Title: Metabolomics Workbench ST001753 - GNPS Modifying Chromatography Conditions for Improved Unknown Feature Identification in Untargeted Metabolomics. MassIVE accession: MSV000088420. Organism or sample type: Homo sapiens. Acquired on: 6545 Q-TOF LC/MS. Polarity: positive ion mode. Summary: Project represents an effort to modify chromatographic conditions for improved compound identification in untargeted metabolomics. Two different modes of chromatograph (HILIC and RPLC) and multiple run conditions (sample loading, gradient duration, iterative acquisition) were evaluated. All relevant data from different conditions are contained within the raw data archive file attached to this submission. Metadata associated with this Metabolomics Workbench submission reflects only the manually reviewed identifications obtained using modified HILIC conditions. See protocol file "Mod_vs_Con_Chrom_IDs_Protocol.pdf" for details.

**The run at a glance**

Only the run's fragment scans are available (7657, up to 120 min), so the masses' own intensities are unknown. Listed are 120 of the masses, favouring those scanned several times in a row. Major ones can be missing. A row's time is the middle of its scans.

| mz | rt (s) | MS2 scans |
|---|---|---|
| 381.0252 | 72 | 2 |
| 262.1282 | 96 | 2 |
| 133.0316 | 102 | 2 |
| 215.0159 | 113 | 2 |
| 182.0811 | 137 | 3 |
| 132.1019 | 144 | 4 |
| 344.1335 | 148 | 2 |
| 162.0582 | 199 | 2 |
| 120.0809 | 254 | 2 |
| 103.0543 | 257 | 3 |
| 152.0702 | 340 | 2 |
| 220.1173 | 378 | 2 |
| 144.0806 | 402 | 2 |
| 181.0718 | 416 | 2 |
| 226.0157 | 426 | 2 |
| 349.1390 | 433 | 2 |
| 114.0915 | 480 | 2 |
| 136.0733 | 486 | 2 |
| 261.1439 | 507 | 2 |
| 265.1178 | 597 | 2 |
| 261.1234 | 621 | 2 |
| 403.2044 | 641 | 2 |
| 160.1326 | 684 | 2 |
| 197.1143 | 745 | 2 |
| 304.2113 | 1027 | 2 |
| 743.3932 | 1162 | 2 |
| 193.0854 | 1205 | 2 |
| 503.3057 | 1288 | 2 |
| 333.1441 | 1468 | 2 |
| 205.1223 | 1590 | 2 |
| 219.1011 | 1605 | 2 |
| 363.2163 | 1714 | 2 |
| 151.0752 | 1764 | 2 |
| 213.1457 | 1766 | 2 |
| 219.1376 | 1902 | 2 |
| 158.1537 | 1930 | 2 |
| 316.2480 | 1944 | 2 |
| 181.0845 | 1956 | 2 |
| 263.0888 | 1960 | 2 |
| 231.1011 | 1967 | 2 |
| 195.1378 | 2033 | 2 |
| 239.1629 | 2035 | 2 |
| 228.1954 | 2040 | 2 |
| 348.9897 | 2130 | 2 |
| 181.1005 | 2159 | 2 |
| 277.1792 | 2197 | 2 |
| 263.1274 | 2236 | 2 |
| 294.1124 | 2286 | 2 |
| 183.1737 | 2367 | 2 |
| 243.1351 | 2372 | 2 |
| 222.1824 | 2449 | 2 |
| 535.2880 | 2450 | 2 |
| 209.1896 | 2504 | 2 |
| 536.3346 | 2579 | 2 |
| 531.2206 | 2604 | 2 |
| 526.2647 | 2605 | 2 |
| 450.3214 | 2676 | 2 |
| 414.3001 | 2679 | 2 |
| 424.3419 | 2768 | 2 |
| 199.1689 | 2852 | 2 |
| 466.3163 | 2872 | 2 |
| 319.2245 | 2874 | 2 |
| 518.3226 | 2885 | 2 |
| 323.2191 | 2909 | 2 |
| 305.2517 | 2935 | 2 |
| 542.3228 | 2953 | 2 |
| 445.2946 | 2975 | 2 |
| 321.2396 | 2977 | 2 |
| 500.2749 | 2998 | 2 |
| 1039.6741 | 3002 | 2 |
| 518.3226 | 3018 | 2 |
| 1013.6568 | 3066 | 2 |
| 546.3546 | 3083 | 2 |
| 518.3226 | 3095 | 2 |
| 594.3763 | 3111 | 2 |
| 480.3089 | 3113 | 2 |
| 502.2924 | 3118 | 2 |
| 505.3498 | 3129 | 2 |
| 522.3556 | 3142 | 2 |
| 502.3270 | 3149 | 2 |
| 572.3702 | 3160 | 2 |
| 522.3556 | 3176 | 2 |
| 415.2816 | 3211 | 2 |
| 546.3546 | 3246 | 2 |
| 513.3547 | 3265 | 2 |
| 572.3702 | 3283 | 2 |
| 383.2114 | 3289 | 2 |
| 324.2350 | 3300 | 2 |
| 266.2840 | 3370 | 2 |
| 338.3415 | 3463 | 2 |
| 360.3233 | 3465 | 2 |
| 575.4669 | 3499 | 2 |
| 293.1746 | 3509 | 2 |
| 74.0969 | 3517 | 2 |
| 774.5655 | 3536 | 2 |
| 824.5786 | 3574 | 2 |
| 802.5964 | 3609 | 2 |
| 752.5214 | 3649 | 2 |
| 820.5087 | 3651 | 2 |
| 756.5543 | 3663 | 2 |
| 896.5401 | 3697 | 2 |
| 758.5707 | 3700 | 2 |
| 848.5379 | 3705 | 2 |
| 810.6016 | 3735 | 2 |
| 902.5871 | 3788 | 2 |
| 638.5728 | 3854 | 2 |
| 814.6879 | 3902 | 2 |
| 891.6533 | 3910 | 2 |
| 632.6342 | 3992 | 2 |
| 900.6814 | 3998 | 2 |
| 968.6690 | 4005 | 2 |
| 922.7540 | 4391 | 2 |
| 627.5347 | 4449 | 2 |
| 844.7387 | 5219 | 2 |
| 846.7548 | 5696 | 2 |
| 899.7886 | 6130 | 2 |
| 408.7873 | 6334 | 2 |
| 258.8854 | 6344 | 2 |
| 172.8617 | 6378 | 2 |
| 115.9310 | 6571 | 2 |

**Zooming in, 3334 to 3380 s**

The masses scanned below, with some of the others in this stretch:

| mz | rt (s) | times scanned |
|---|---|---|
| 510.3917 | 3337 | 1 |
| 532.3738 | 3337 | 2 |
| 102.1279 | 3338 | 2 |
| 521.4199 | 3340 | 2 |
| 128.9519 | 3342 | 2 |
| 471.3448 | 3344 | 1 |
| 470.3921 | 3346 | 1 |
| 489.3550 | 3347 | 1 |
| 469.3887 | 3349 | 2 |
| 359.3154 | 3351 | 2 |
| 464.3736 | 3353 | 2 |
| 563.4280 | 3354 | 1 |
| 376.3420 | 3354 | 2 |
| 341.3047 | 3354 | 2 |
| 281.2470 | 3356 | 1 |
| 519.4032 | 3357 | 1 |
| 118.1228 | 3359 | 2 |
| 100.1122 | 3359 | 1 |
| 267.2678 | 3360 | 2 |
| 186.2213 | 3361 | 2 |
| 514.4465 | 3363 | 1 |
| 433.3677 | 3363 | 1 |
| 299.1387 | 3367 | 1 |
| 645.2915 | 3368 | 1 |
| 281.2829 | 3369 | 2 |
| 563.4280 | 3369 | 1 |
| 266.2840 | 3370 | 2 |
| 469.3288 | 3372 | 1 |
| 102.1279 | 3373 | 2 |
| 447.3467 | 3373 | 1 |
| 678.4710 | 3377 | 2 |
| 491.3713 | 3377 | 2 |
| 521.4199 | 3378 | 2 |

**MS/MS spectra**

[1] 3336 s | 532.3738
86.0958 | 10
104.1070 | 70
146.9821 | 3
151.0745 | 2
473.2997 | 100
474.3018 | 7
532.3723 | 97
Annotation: Likely the lipid PC O-18:0 (C26H56NO6P, [M+Na]+).
Peaks: 86.0958 = C5H12N+; 104.1070 = C5H14NO+; 473.2997 = C23H47NaO6P+ (loss of C3H9N); 532.3723 = C26H56NNaO6P+ precursor

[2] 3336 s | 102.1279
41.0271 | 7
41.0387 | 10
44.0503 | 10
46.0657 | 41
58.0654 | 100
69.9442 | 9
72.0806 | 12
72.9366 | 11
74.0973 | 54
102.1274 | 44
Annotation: Likely formula C6H15N ([M+H]+, ion C6H16N+). Likely class: Organonitrogen compounds. A better scan would help confirm this.
Peaks: 41.0387 = C3H5+; 44.0503 = C2H6N+ (loss of C4H10); 46.0657 = C2H8N+ (loss of C4H8); 58.0654 = C3H8N+ (loss of C3H8); 72.0806 = C4H10N+ (loss of C2H6); 102.1274 = C6H16N+ precursor
Structure candidates for C6H15N [M+H]+, most likely first: hexylamine, CCCCCCN 0.14; Dipropylamine, CCCNCCC 0.04; none of these 0.82

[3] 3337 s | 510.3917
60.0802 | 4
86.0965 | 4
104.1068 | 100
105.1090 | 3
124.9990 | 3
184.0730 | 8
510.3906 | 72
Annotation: Elutes with scan 1, and the two masses fit one molecule, C26H56NO6P, as [M+Na]+ there and [M+H]+ here. The ion is then C26H57NO6P+.
Peaks: 60.0802 = C3H10N+; 104.1068 = C5H14NO+; 184.0730 = C5H15NO4P+; 510.3906 = C26H57NO6P+ precursor

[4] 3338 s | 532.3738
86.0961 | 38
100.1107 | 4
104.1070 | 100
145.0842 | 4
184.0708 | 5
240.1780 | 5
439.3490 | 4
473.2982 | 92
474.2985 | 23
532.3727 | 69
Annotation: Likely the lipid LPC O-18:0 (C26H56NO6P, [M+Na]+).
Peaks: 86.0961 = C5H12N+; 104.1070 = C5H14NO+; 473.2982 = C23H47NaO6P+ (loss of C3H9N); 532.3727 = C26H56NNaO6P+ precursor

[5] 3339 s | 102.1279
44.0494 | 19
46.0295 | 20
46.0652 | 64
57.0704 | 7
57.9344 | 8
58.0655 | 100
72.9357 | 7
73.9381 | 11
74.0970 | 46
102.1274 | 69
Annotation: Likely formula C6H15N ([M+H]+, ion C6H16N+).
Peaks: 44.0494 = C2H6N+ (loss of C4H10); 46.0652 = C2H8N+ (loss of C4H8); 57.0704 = C4H9+ (loss of C2H7N); 58.0655 = C3H8N+ (loss of C3H8); 74.0970 = C4H12N+ (loss of C2H4); 102.1274 = C6H16N+ precursor
Structure candidates for C6H15N [M+H]+, most likely first: Triethylamine, CCN(CC)CC 0.47; none of these 0.53

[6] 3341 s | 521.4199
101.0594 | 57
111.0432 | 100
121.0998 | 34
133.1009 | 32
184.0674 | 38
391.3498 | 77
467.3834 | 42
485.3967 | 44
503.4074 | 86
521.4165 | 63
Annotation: Precursor loses H2O to 503.4074, 2 H2O to 485.3967. Small ions: 133.1009 C10H13+. No confident formula. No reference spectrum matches.

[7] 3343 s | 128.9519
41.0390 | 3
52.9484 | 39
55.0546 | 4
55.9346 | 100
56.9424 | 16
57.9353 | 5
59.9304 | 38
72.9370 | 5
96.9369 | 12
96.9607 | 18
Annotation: Likely inorganic or metal-containing ion.

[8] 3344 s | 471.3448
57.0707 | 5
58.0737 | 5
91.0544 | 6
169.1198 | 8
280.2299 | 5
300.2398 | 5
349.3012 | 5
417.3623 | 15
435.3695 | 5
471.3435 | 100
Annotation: Precursor loses HCl to 435.3695. Small ions: 91.0544 C7H7+, 57.0707 C4H9+. No confident formula. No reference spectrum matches.

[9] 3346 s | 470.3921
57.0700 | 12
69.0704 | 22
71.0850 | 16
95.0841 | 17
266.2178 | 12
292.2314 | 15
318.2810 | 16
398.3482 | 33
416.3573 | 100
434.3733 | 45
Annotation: Small ions: 71.0850 C5H11+, 69.0704 C5H9+, 57.0700 C4H9+. No confident formula. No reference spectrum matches.

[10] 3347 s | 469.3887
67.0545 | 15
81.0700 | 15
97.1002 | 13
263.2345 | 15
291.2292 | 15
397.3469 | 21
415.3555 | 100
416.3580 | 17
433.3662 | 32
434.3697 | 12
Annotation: Precursor loses 2 H2O to 433.3662, 3 H2O to 415.3555. Small ions: 97.1002 C7H13+, 81.0700 C6H9+, 67.0545 C5H7+. No confident formula. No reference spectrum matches.

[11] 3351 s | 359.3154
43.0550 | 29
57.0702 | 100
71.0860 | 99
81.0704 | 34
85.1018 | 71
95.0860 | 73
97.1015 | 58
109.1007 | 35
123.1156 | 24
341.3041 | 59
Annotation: [M+H]+ of MG 18:0, C21H42O4; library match, given at the level the spectrum supports. Class: monoacylglycerol.
Peaks: 57.0702 = C4H9+; 71.0860 = C5H11+; 81.0704 = C6H9+; 85.1018 = C6H13+; 95.0860 = C7H11+; 97.1015 = C7H13+; 109.1007 = C8H13+; 123.1156 = C9H15+; 341.3041 = C21H41O3+ (loss of H2O)

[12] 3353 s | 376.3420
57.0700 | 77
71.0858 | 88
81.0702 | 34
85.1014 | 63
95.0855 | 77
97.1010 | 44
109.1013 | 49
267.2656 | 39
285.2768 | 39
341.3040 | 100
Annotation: Appears at about the same time as scan 11, and together they fit one molecule, C21H42O4, as [M+H]+ there and [M+NH4]+ here. The ion is then C21H46NO4+.
Peaks: 57.0700 = C4H9+; 71.0858 = C5H11+; 81.0702 = C6H9+; 85.1014 = C6H13+; 95.0855 = C7H11+; 97.1010 = C7H13+; 109.1013 = C8H13+; 285.2768 = C18H37O2+ (loss of C3H9NO2); 341.3040 = C21H41O3+ (loss of H2O + NH3)

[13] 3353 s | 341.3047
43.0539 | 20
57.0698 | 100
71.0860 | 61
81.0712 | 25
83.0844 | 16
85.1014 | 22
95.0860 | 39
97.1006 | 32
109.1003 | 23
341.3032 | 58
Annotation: Elutes with scan 11, and the two masses fit one molecule, C21H42O4, as [M+H]+ there and [M+H-H2O]+ here. That would make the ion C21H41O3+.
Peaks: 43.0539 = C3H7+; 57.0698 = C4H9+; 71.0860 = C5H11+; 83.0844 = C6H11+; 85.1014 = C6H13+; 95.0860 = C7H11+; 97.1006 = C7H13+; 109.1003 = C8H13+; 341.3032 = C21H41O3+ precursor

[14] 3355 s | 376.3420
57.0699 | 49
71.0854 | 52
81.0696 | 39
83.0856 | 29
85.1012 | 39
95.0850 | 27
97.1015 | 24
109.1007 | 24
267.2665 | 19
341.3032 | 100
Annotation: Comes out with scan 11, and the two masses fit one molecule, C21H42O4, as [M+H]+ there and [M+NH4]+ here. Level 3: C21H42O4 | [M+NH4]+ | MG 18:0 or isomer. Branching and the place of the chain on the backbone are not determined. (monoacylglycerol).
Peaks: 71.0854 = C5H11+; 81.0696 = C6H9+; 83.0856 = C6H11+; 85.1012 = C6H13+; 95.0850 = C7H11+; 97.1015 = C7H13+; 109.1007 = C8H13+; 267.2665 = C18H35O+; 341.3032 = C21H41O3+ (loss of H2O + NH3)

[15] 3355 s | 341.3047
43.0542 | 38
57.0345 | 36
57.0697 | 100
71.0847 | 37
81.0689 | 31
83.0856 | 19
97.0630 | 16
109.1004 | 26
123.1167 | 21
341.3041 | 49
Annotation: Elutes with scan 11, and together they fit one molecule, C21H42O4, as [M+H]+ there and [M+H-H2O]+ here. So this ion is probably C21H41O3+.
Peaks: 43.0542 = C3H7+; 57.0697 = C4H9+; 71.0847 = C5H11+; 81.0689 = C6H9+; 83.0856 = C6H11+; 109.1004 = C8H13+; 123.1167 = C9H15+; 341.3041 = C21H41O3+ precursor

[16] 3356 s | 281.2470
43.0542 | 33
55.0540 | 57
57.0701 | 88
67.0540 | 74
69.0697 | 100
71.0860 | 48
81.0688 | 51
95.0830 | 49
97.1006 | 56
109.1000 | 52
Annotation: The ion is C18H33O2+.
Peaks: 43.0542 = C3H7+; 55.0540 = C4H7+; 57.0701 = C4H9+; 67.0540 = C5H7+; 69.0697 = C5H9+; 71.0860 = C5H11+; 81.0688 = C6H9+; 97.1006 = C7H13+; 109.1000 = C8H13+

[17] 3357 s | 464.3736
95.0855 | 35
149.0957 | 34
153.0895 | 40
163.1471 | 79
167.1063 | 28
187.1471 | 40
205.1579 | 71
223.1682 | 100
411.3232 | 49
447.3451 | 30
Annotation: Ion formula probably C28H50NO4+.
Peaks: 95.0855 = C7H11+; 149.0957 = C10H13O+; 163.1471 = C12H19+; 167.1063 = C10H15O2+; 187.1471 = C14H19+; 205.1579 = C14H21O+; 223.1682 = C14H23O2+; 411.3232 = C28H43O2+ (loss of 2 H2O + NH3); 447.3451 = C28H47O4+ (loss of NH3)

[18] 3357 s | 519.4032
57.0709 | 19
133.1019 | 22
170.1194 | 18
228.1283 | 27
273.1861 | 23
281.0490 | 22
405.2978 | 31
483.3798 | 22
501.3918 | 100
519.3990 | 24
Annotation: Ion formula probably C32H55O5+.

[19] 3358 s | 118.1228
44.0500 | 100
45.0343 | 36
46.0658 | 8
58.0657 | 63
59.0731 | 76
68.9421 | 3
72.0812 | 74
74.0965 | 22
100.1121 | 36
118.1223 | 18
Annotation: [M+H]+, C6H15NO, CCN(CC)CCO, N,N-Diethylethanolamine [level 2].
Peaks: 44.0500 = C2H6N+ (loss of C4H10O); 45.0343 = C2H5O+ (loss of C4H11N); 46.0658 = C2H8N+ (loss of C4H8O); 58.0657 = C3H8N+ (loss of C3H8O); 72.0812 = C4H10N+ (loss of C2H6O); 74.0965 = C4H12N+ (loss of C2H4O); 100.1121 = C6H14N+ (loss of H2O); 118.1223 = C6H16NO+ precursor

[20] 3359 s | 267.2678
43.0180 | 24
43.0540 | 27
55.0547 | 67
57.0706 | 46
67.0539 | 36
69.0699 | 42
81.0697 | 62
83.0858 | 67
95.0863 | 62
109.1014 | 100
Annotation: Ion formula probably C18H35O+.
Peaks: 43.0180 = C2H3O+; 43.0540 = C3H7+; 55.0547 = C4H7+; 57.0706 = C4H9+; 67.0539 = C5H7+; 69.0699 = C5H9+; 81.0697 = C6H9+; 83.0858 = C6H11+; 95.0863 = C7H11+; 109.1014 = C8H13+

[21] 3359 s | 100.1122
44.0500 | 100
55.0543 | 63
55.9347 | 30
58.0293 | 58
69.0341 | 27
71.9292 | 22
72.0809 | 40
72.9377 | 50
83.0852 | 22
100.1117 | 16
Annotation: Likely formula C6H13N ([M+H]+, ion C6H14N+).
Peaks: 44.0500 = C2H6N+ (loss of C4H8); 55.0543 = C4H7+ (loss of C2H7N); 72.0809 = C4H10N+ (loss of C2H4); 83.0852 = C6H11+ (loss of NH3); 100.1117 = C6H14N+ precursor
Structure candidates for C6H13N [M+H]+, most likely first: CC1CCCCN1 0.13; Cyclohexylamine, NC1CCCCC1 0.06; 2,5-dimethylpyrrolidine, CC1CCC(C)N1 0.03; none of these 0.78

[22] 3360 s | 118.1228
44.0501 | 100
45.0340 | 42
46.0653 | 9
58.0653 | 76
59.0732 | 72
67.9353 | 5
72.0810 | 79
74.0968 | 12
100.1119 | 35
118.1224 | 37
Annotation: C6H15NO, [M+H]+: N,N-Diethylethanolamine or an isomer (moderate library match). CCN(CC)CCO.
Peaks: 44.0501 = C2H6N+ (loss of C4H10O); 45.0340 = C2H5O+ (loss of C4H11N); 46.0653 = C2H8N+ (loss of C4H8O); 58.0653 = C3H8N+ (loss of C3H8O); 72.0810 = C4H10N+ (loss of C2H6O); 74.0968 = C4H12N+ (loss of C2H4O); 100.1119 = C6H14N+ (loss of H2O); 118.1224 = C6H16NO+ precursor

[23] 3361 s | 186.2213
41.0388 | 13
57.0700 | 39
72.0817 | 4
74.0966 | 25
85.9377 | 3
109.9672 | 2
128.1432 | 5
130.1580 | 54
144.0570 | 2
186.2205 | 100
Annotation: The ion is C12H28N+.
Peaks: 41.0388 = C3H5+; 57.0700 = C4H9+; 74.0966 = C4H12N+; 128.1432 = C8H18N+ (loss of C4H10); 130.1580 = C8H20N+ (loss of C4H8); 186.2205 = C12H28N+ precursor

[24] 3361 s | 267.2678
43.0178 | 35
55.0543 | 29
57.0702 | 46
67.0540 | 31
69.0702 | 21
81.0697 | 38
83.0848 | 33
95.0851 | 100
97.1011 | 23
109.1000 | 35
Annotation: The ion is C18H35O+. Likely class: Fatty Acyls.
Peaks: 43.0178 = C2H3O+; 55.0543 = C4H7+; 57.0702 = C4H9+; 67.0540 = C5H7+; 69.0702 = C5H9+; 81.0697 = C6H9+; 83.0848 = C6H11+; 95.0851 = C7H11+; 97.1011 = C7H13+; 109.1000 = C8H13+

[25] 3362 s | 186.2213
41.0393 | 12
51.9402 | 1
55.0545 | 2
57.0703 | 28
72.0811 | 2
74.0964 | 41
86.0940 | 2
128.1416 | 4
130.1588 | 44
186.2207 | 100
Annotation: The ion is C12H28N+.
Peaks: 41.0393 = C3H5+; 55.0545 = C4H7+; 57.0703 = C4H9+; 72.0811 = C4H10N+; 74.0964 = C4H12N+; 130.1588 = C8H20N+ (loss of C4H8); 186.2207 = C12H28N+ precursor

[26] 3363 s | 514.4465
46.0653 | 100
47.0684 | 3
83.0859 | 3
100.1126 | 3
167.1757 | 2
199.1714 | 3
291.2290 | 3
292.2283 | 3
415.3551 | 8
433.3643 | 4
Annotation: Small ions: 46.0653 C2H8N+. Tentative formulas, best first: C30H60NO5+ 0.83. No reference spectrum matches.

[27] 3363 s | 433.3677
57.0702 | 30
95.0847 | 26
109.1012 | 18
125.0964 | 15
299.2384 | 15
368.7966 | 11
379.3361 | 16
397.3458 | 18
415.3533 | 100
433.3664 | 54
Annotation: Ion formula probably C28H49O3+.

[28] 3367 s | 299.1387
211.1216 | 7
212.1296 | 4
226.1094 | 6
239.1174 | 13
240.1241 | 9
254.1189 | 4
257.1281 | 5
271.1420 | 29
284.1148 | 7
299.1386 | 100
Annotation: Formula only (level 4): ion C17H19N2O3+; adduct uncertain.
Peaks: 211.1216 = C14H15N2+ (loss of C3H4O3); 212.1296 = C14H16N2+•; 226.1094 = C14H14N2O+•; 239.1174 = C15H15N2O+ (loss of C2H4O2); 240.1241 = C15H16N2O+•; 257.1281 = C15H17N2O2+ (loss of C2H2O); 271.1420 = C16H19N2O2+ (loss of CO); 284.1148 = C16H16N2O3+•; 299.1386 = C17H19N2O3+ precursor

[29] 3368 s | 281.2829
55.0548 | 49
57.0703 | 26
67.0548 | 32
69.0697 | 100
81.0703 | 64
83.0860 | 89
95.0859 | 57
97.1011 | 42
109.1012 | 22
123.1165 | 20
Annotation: The ion is C19H37O+.
Peaks: 55.0548 = C4H7+; 57.0703 = C4H9+; 67.0548 = C5H7+; 69.0697 = C5H9+; 81.0703 = C6H9+; 83.0860 = C6H11+; 95.0859 = C7H11+; 97.1011 = C7H13+; 109.1012 = C8H13+; 123.1165 = C9H15+

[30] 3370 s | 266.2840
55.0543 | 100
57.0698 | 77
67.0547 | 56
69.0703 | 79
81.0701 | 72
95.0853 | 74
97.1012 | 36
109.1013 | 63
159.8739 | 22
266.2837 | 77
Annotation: The ion is C18H36N+.
Peaks: 55.0543 = C4H7+; 57.0698 = C4H9+; 67.0547 = C5H7+; 69.0703 = C5H9+; 81.0701 = C6H9+; 95.0853 = C7H11+; 97.1012 = C7H13+; 109.1013 = C8H13+; 266.2837 = C18H36N+ precursor

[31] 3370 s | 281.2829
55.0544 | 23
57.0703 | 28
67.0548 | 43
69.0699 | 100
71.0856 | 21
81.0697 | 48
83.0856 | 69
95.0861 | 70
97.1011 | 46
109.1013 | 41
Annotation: The ion is C19H37O+.
Peaks: 55.0544 = C4H7+; 57.0703 = C4H9+; 67.0548 = C5H7+; 69.0699 = C5H9+; 71.0856 = C5H11+; 81.0697 = C6H9+; 83.0856 = C6H11+; 95.0861 = C7H11+; 97.1011 = C7H13+; 109.1013 = C8H13+

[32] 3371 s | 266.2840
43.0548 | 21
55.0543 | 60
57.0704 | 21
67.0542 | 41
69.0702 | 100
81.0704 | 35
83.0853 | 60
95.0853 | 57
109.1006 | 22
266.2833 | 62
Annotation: The ion is C18H36N+.
Peaks: 43.0548 = C3H7+; 55.0543 = C4H7+; 57.0704 = C4H9+; 67.0542 = C5H7+; 69.0702 = C5H9+; 81.0704 = C6H9+; 83.0853 = C6H11+; 95.0853 = C7H11+; 109.1006 = C8H13+; 266.2833 = C18H36N+ precursor

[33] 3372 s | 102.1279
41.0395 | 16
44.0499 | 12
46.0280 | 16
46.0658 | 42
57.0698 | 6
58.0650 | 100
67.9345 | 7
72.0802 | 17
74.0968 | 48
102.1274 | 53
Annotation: Likely formula C6H15N ([M+H]+, ion C6H16N+). Likely class: Organonitrogen compounds.
Peaks: 41.0395 = C3H5+; 44.0499 = C2H6N+ (loss of C4H10); 46.0658 = C2H8N+ (loss of C4H8); 57.0698 = C4H9+ (loss of C2H7N); 58.0650 = C3H8N+ (loss of C3H8); 72.0802 = C4H10N+ (loss of C2H6); 74.0968 = C4H12N+ (loss of C2H4); 102.1274 = C6H16N+ precursor
Structure candidates for C6H15N [M+H]+, most likely first: Triethylamine, CCN(CC)CC 0.47; none of these 0.53

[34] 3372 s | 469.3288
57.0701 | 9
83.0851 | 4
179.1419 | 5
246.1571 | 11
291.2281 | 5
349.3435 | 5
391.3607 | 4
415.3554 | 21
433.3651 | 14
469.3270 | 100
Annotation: The ion is C28H46NaO4+. This ion alone may not settle the call.
Peaks: 57.0701 = C4H9+; 83.0851 = C6H11+; 179.1419 = C12H19O+; 291.2281 = C17H32NaO2+; 469.3270 = C28H46NaO4+ precursor

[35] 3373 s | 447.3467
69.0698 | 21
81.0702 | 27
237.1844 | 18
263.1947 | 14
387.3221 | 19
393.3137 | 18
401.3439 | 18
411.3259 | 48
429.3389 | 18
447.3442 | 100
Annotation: The ion is C28H47O4+.

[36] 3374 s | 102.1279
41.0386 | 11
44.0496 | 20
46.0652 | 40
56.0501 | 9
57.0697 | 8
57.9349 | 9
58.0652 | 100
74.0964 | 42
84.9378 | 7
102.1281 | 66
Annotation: Likely formula C6H15N ([M+H]+, ion C6H16N+). Likely class: Organonitrogen compounds.
Peaks: 41.0386 = C3H5+; 44.0496 = C2H6N+ (loss of C4H10); 46.0652 = C2H8N+ (loss of C4H8); 57.0697 = C4H9+ (loss of C2H7N); 58.0652 = C3H8N+ (loss of C3H8); 74.0964 = C4H12N+ (loss of C2H4); 102.1281 = C6H16N+ precursor
Structure candidates for C6H15N [M+H]+, most likely first: Triethylamine, CCN(CC)CC 0.47; none of these 0.53

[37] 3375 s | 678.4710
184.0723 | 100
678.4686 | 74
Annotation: Ion formula probably C35H69NO9P+.
Peaks: 184.0723 = C5H15NO4P+; 678.4686 = C35H69NO9P+ precursor

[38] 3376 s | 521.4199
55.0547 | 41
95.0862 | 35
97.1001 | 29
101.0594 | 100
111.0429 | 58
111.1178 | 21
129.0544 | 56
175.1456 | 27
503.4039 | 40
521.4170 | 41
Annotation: Ion formula probably C32H57O5+.
Peaks: 55.0547 = C4H7+; 95.0862 = C7H11+; 97.1001 = C7H13+; 101.0594 = C5H9O2+; 111.0429 = C6H7O2+; 129.0544 = C6H9O3+; 521.4170 = C32H57O5+ precursor

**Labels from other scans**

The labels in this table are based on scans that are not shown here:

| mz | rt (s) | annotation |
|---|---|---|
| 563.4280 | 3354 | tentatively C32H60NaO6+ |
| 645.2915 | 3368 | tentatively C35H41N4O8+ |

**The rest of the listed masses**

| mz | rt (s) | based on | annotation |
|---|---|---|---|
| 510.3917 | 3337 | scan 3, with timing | probably [M+H]+ of the molecule that gives 532.3738 (likely PC O-18:0) |
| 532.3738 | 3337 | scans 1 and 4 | likely PC O-18:0, C26H56NO6P [M+Na]+ |
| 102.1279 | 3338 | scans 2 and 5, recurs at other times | probably C6H15N [M+H]+ (perhaps background, or a peak's tail) |
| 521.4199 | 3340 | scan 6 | unknown |
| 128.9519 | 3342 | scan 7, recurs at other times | probably an inorganic or metal-containing ion (perhaps background, or a peak's tail) |
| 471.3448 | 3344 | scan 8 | unknown |
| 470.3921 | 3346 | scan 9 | unknown |
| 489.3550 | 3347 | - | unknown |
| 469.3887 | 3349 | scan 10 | unknown |
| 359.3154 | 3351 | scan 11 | putatively MG 18:0, C21H42O4 [M+H]+ |
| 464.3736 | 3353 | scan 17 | tentatively C28H50NO4+ |
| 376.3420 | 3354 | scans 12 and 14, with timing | probably [M+NH4]+ of the molecule that gives 359.3154 (putatively MG 18:0) |
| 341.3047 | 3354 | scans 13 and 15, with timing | probably [M+H-H2O]+ of the molecule that gives 359.3154 (putatively MG 18:0) |
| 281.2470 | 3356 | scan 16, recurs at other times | C18H33O2+ (perhaps background, or a peak's tail) |
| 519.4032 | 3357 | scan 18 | tentatively C32H55O5+ |
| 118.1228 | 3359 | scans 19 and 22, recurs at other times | putatively N,N-Diethylethanolamine, C6H15NO [M+H]+, usually a lab contaminant (perhaps background, or a peak's tail) |
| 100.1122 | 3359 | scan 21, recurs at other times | probably C6H13N [M+H]+ (perhaps background, or a peak's tail) |
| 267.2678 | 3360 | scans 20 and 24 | tentatively C18H35O+ |
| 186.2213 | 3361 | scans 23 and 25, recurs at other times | C12H28N+ (perhaps background, or a peak's tail) |
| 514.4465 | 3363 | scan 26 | unknown |
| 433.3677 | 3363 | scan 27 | tentatively C28H49O3+ |
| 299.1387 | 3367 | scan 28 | C17H19N2O3+ |
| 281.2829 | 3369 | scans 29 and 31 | C19H37O+ |
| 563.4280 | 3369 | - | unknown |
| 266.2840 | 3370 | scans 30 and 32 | C18H36N+ |
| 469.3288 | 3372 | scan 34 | probably C28H46NaO4+ |
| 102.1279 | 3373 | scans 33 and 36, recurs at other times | probably C6H15N [M+H]+ (perhaps background, or a peak's tail) |
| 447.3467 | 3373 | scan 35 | probably C28H47O4+ |
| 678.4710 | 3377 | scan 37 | tentatively C35H69NO9P+ |
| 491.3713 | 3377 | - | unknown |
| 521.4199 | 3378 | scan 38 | tentatively C32H57O5+ |

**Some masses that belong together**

- At 3337 s, 2 masses probably come from one molecule, likely PC O-18:0 (C26H56NO6P): 532.3738 [M+Na]+ and 510.3917 [M+H]+.
- At 3351 s, 3 masses probably come from one molecule, putatively MG 18:0 (C21H42O4): 359.3154 [M+H]+, 376.3420 [M+NH4]+ and 341.3047 [M+H-H2O]+.